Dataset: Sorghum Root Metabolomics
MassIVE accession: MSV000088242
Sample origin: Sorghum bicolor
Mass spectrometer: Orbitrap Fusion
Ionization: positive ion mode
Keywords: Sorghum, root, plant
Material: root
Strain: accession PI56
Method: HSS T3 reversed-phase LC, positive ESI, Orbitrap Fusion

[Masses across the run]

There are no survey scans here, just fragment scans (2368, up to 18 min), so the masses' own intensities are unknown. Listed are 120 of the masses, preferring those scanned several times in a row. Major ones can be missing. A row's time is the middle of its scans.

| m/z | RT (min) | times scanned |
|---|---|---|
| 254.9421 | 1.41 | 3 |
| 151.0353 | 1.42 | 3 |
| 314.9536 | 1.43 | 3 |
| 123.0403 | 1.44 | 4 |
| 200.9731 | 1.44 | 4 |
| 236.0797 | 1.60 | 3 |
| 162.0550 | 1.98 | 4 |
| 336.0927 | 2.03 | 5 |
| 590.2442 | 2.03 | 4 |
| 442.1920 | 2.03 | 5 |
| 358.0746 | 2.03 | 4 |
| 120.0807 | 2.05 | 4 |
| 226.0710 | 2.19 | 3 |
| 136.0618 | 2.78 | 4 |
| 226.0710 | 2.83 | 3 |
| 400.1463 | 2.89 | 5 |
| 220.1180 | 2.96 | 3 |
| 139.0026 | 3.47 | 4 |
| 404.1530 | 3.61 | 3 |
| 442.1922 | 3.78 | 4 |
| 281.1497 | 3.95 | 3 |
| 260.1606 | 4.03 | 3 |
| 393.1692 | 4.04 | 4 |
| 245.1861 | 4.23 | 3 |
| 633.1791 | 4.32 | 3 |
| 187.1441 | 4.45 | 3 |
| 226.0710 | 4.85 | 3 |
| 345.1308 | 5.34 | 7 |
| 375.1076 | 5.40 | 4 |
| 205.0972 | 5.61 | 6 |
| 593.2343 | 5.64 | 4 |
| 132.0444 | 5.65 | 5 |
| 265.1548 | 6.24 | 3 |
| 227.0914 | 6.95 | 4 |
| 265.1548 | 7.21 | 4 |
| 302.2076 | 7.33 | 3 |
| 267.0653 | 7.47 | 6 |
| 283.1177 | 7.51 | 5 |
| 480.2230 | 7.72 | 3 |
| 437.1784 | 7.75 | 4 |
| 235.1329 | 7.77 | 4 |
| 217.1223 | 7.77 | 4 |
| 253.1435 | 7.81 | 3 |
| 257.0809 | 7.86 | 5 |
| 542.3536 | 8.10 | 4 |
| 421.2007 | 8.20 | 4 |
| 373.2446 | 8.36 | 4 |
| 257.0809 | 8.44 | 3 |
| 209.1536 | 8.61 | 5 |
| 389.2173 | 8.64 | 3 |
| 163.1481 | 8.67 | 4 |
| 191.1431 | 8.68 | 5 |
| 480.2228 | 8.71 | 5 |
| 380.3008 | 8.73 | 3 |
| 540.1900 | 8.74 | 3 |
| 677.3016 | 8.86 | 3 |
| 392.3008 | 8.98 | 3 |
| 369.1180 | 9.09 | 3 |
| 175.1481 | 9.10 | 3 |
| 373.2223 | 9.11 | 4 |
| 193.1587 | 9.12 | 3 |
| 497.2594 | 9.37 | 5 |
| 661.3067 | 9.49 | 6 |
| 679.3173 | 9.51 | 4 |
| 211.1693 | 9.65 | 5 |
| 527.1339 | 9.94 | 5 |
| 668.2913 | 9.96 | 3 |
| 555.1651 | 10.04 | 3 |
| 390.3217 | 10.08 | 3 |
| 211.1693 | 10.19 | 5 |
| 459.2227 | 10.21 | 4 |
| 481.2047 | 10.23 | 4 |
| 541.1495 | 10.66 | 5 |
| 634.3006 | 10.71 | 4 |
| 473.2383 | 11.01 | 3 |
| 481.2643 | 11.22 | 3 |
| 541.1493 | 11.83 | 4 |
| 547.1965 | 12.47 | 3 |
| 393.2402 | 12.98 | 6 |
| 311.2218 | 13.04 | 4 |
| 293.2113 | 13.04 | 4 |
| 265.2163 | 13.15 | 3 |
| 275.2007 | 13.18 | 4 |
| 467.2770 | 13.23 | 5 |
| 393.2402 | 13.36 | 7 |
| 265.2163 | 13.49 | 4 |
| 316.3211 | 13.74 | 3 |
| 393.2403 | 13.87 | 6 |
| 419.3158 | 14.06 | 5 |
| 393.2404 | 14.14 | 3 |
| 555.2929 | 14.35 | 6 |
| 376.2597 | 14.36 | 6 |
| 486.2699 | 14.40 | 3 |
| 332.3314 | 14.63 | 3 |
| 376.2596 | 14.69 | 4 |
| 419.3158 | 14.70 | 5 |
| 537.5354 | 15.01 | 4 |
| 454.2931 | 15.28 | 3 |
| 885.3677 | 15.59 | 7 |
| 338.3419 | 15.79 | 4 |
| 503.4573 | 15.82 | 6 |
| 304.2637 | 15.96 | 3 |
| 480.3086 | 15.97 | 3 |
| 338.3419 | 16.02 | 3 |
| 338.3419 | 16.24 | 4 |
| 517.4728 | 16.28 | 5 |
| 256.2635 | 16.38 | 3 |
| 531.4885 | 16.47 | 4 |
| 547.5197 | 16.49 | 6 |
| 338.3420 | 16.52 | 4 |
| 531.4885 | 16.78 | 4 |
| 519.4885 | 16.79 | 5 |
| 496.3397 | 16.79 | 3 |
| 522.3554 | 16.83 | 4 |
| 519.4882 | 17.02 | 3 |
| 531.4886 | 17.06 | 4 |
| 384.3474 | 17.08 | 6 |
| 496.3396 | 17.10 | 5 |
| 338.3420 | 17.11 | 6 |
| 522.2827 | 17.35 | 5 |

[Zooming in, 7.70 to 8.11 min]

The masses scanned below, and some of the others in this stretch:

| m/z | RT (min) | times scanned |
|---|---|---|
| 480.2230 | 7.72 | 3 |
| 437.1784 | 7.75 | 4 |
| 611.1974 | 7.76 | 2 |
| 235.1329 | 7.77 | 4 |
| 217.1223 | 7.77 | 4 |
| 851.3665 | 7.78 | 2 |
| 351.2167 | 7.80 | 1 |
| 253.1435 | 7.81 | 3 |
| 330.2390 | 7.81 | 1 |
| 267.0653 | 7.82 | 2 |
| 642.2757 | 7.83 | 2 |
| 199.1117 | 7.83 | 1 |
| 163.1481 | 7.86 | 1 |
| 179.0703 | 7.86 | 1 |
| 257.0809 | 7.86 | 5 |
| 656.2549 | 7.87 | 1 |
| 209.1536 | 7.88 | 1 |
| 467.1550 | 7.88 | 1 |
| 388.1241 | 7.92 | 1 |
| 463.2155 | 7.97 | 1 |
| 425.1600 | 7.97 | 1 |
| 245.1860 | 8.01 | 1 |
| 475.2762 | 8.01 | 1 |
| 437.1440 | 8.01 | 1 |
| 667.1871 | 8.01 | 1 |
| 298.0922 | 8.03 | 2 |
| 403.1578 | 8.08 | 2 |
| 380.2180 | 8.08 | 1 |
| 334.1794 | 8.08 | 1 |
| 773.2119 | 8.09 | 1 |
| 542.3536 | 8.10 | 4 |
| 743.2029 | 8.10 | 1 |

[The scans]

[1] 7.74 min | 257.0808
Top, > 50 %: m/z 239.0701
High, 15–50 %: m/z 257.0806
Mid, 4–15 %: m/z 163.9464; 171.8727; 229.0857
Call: Ion C15H13O4+, likely [M+H]+ of C15H12O4; structure open.
Assigned peaks:
229.0857 C14H13O3+ (loss of CO)
239.0701 C15H11O3+ (loss of H2O)
257.0806 C15H13O4+ (precursor)

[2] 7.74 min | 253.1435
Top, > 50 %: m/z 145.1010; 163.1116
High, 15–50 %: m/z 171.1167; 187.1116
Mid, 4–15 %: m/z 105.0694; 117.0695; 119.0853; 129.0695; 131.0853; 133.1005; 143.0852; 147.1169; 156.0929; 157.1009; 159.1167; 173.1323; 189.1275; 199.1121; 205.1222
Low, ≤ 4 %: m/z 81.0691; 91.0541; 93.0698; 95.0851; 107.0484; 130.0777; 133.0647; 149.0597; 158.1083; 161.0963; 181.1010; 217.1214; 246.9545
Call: Ion C14H21O4+, likely [M+H]+ of C14H20O4; structure open.
Assigned peaks:
105.0694 C8H9+ (loss of C6H12O4)
117.0695 C9H9+ (loss of C5H12O4)
119.0853 C9H11+ (loss of C5H10O4)
129.0695 C10H9+
131.0853 C10H11+ (loss of C4H10O4)
133.1005 C10H13+ (loss of C4H8O4)
143.0852 C11H11+
145.1010 C11H13+ (loss of C3H8O4)
147.1169 C11H15+ (loss of C3H6O4)
157.1009 C12H13+
159.1167 C12H15+ (loss of C2H6O4)
163.1116 C11H15O+ (loss of C3H6O3)
171.1167 C13H15+
173.1323 C13H17+ (loss of CH4O4)
187.1116 C13H15O+
189.1275 C13H17O+ (loss of CH2O2 + H2O)
199.1121 C14H15O+ (loss of 3 H2O)
205.1222 C13H17O2+ (loss of CH4O2)

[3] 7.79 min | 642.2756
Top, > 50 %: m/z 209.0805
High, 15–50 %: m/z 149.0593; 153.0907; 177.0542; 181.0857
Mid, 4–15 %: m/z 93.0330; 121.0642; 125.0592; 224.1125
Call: Ion C30H44NO14+, likely [M+NH4]+ of C30H40O14; structure open.
Assigned peaks:
93.0330 C6H5O+
121.0642 C8H9O+
125.0592 C7H9O2+
149.0593 C9H9O2+
153.0907 C9H13O2+
177.0542 C10H9O3+
181.0857 C10H13O3+
209.0805 C11H13O4+
224.1125 C8H18NO6+

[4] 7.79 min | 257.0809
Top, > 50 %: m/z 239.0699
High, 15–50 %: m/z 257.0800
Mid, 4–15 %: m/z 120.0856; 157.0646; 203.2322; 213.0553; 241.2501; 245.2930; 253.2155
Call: Ion C15H13O4+, likely [M+H]+ of C15H12O4; structure open. A better scan would help confirm this.
Assigned peaks:
157.0646 C11H9O+ (loss of C4H4O3)
239.0699 C15H11O3+ (loss of H2O)
257.0800 C15H13O4+ (precursor)

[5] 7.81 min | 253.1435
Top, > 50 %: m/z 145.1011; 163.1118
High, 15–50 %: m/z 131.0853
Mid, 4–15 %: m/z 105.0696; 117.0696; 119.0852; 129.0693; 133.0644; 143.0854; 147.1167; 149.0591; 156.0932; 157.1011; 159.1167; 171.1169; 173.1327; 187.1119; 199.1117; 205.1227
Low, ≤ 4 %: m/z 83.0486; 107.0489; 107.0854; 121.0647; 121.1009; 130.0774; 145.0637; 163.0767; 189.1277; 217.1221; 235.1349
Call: Ion C14H21O4+, likely [M+H]+ of C14H20O4; structure open.
Assigned peaks:
105.0696 C8H9+ (loss of C6H12O4)
117.0696 C9H9+ (loss of C5H12O4)
119.0852 C9H11+ (loss of C5H10O4)
129.0693 C10H9+
131.0853 C10H11+ (loss of C4H10O4)
133.0644 C9H9O+ (loss of C5H12O3)
143.0854 C11H11+
145.1011 C11H13+ (loss of C3H8O4)
147.1167 C11H15+ (loss of C3H6O4)
149.0591 C9H9O2+ (loss of C5H12O2)
157.1011 C12H13+
159.1167 C12H15+ (loss of C2H6O4)
163.1118 C11H15O+ (loss of C3H6O3)
171.1169 C13H15+
173.1327 C13H17+ (loss of CH4O4)
187.1119 C13H15O+
199.1117 C14H15O+ (loss of 3 H2O)
205.1227 C13H17O2+ (loss of CH4O2)

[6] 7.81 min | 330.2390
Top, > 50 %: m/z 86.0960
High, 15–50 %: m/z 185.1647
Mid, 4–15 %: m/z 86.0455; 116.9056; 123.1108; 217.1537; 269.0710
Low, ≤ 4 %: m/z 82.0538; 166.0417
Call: [M+H]+ of C16H31N3O4; a weak lead is Ile-Val-Val, CCC(C)C(N)C(=O)NC(C(=O)NC(C(=O)O)C(C)C)C(C)C or something close to it. Likely class: Polypeptides.
Possible structures for C16H31N3O4 [M+H]+ (probability):
21% Ile-Val-Val, CCC(C)C(N)C(=O)NC(C(=O)NC(C(=O)O)C(C)C)C(C)C
19% Leu-Val-Val, CC(C)CC(N)C(=O)NC(C(=O)NC(C(=O)O)C(C)C)C(C)C
3% Val-Leu-Val, CC(C)CC(NC(=O)C(N)C(C)C)C(=O)NC(C(=O)O)C(C)C
57% none of these
Assigned peaks:
86.0960 C5H12N+
185.1647 C10H21N2O+ (loss of C6H11NO3)
217.1537 C10H21N2O3+ (loss of C6H11NO)

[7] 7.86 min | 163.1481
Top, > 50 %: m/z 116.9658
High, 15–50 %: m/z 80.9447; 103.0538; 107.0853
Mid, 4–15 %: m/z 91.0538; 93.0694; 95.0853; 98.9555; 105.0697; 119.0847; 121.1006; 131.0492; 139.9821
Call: Tentative composition C12H19+. The call may need more than this one scan. Some main peaks are unassigned, so the spectrum may be mixed.

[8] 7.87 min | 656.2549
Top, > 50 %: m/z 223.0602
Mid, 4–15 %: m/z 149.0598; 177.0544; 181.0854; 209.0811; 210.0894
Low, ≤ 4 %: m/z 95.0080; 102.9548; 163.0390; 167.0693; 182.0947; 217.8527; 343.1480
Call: Tentative composition C30H42NO15+.
Assigned peaks:
149.0598 C9H9O2+
177.0544 C10H9O3+
181.0854 C10H13O3+
209.0811 C11H13O4+
223.0602 C11H11O5+

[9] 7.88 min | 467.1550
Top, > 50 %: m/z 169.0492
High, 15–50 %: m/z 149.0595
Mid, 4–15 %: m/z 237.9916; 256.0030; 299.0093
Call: Tentative composition C22H27O11+.
Assigned peaks:
149.0595 C9H9O2+
169.0492 C8H9O4+

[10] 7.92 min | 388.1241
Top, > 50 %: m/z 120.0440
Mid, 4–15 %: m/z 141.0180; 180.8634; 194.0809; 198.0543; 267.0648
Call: Ion C16H22NO10+, likely [M+H]+ of C16H21NO10; structure open.
Assigned peaks:
120.0440 C7H6NO+
141.0180 C6H5O4+
194.0809 C10H12NO3+ (loss of C6H10O7)
198.0543 C12H8NO2+

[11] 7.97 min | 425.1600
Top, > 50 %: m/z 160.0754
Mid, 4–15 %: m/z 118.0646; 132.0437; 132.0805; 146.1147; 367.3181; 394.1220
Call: Low-mass fragments fit 132.0805 C9H10N+, 132.0437 C8H6NO+, 118.0646 C8H8N+. No confident formula. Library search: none.

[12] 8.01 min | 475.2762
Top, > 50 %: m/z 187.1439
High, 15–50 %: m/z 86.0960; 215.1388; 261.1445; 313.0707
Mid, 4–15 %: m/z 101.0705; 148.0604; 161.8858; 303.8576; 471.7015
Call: [M+H]+ of C21H38N4O8; a weak lead is CCC(C)C(N)C(=O)NC(CC(C)C)C(=O)NC(C(=O)NC(CCC(=O)O)C(=O)O)C(C)O or something close to it.
Assigned peaks:
86.0960 C5H12N+
101.0705 C4H9N2O+
148.0604 C5H10NO4+
187.1439 C9H19N2O2+
215.1388 C10H19N2O3+
261.1445 C11H21N2O5+

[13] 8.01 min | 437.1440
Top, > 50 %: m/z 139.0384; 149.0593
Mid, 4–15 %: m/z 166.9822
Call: Ion C21H25O10+, likely [M+H]+ of C21H24O10; structure open. Likely class: Flavonoids.
Possible structures for C21H24O10 [M+H]+ (probability):
24% epiafzelechin 3-o-beta-d-allopyranoside, OCC1OC(OC2Cc3c(O)cc(O)cc3OC2c2ccc(O)cc2)C(O)C(O)C1O
8% OCC1OC(Oc2cc(O)c3c(c2)OC(c2ccc(O)cc2)C(O)C3)C(O)C(O)C1O
68% none of these
Assigned peaks:
139.0384 C7H7O3+
149.0593 C9H9O2+

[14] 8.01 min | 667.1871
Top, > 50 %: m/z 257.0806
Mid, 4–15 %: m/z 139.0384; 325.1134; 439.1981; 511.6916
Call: Tentative composition C30H35O17+.
Assigned peaks:
139.0384 C7H7O3+
257.0806 C15H13O4+

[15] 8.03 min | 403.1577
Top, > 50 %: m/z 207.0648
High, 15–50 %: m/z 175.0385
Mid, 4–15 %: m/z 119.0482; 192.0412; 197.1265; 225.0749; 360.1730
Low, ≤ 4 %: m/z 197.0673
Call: Ion C16H28NaO10+, likely [M+Na]+ of C16H28O10; structure open. A better scan would help confirm this.
Assigned peaks:
119.0482 C8H7O+
175.0385 C10H7O3+
207.0648 C11H11O4+

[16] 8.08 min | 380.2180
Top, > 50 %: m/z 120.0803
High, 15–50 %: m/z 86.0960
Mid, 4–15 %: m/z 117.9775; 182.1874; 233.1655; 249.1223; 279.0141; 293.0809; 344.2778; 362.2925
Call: Ion C19H30N3O5+, likely [M+H]+ of C19H29N3O5; structure open. Likely class: Polypeptides.
Possible structures for C19H29N3O5 [M+H]+ (probability):
22% Ile-Phe-Thr, CCC(C)C(N)C(=O)NC(Cc1ccccc1)C(=O)NC(C(=O)O)C(C)O
19% Leu-Phe-Thr, CC(C)CC(N)C(=O)NC(Cc1ccccc1)C(=O)NC(C(=O)O)C(C)O
59% none of these
Assigned peaks:
86.0960 C5H12N+
117.9775 C2NO5+
120.0803 C8H10N+
249.1223 C13H17N2O3+ (loss of C6H13NO2)

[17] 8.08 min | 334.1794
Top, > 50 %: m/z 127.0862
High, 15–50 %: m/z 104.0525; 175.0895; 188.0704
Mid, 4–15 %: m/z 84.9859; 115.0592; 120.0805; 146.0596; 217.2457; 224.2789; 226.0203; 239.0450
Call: Ion C14H28N3O4S+, likely [M+H]+ of C14H27N3O4S; structure open.
Assigned peaks:
84.9859 C2HN2S+
104.0525 C4H10NS+
120.0805 C8H10N+
127.0862 C6H11N2O+
146.0596 C9H8NO+
175.0895 C7H15N2OS+ (loss of C7H13NO3)

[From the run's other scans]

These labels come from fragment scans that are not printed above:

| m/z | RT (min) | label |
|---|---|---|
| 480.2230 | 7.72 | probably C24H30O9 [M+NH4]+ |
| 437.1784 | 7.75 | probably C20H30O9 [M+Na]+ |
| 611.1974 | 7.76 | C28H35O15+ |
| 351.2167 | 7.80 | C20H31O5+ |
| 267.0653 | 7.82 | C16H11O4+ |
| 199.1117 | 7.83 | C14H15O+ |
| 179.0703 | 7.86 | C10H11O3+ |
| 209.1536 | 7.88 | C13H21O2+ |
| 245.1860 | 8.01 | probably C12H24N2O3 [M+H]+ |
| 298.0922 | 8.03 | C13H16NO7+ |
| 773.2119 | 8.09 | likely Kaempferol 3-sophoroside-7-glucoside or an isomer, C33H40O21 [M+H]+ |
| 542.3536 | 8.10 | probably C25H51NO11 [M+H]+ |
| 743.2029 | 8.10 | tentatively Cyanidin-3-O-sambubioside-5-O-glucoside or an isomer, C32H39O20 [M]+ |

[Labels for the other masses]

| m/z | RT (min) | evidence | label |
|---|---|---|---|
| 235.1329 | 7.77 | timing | probably [M+H-H2O]+ of the molecule that gives 253.1435 (C14H20O4) |
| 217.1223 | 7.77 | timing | probably [M+H-2H2O]+ of the molecule that gives 253.1435 (C14H20O4) |
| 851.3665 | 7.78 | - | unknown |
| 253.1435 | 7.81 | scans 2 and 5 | probably C14H20O4 [M+H]+ |
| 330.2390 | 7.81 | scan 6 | tentatively Ile-Val-Val or an isomer, C16H31N3O4 [M+H]+ |
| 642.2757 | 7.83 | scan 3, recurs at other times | probably C30H40O14 [M+NH4]+ (perhaps background, or a peak's tail) |
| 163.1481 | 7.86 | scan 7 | tentatively C12H19+ (the spectrum may be mixed) |
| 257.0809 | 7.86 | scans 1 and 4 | probably C15H12O4 [M+H]+ |
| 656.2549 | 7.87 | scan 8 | tentatively C30H42NO15+ |
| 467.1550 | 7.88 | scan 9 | tentatively C22H27O11+ |
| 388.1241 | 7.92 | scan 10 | probably C16H21NO10 [M+H]+ |
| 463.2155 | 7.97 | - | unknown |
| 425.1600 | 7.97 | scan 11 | unknown |
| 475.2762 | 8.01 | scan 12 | tentatively CCC(C)C(N)C(=O)NC(CC(C)C)C(=O)NC(C(=O)NC(CCC(=O)O)C(=O)O)C(C)O or an isomer, C21H38N4O8 [M+H]+ |
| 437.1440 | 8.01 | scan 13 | probably C21H24O10 [M+H]+ |
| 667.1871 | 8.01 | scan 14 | tentatively C30H35O17+ |
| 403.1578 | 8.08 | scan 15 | probably C16H28O10 [M+Na]+ |
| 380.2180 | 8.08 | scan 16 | probably C19H29N3O5 [M+H]+ |
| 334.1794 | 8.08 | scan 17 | probably C14H27N3O4S [M+H]+ |

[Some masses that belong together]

- At 7.81 min, 3 masses probably come from one molecule, C14H20O4: 253.1435 [M+H]+, 235.1329 [M+H-H2O]+ and 217.1223 [M+H-2H2O]+.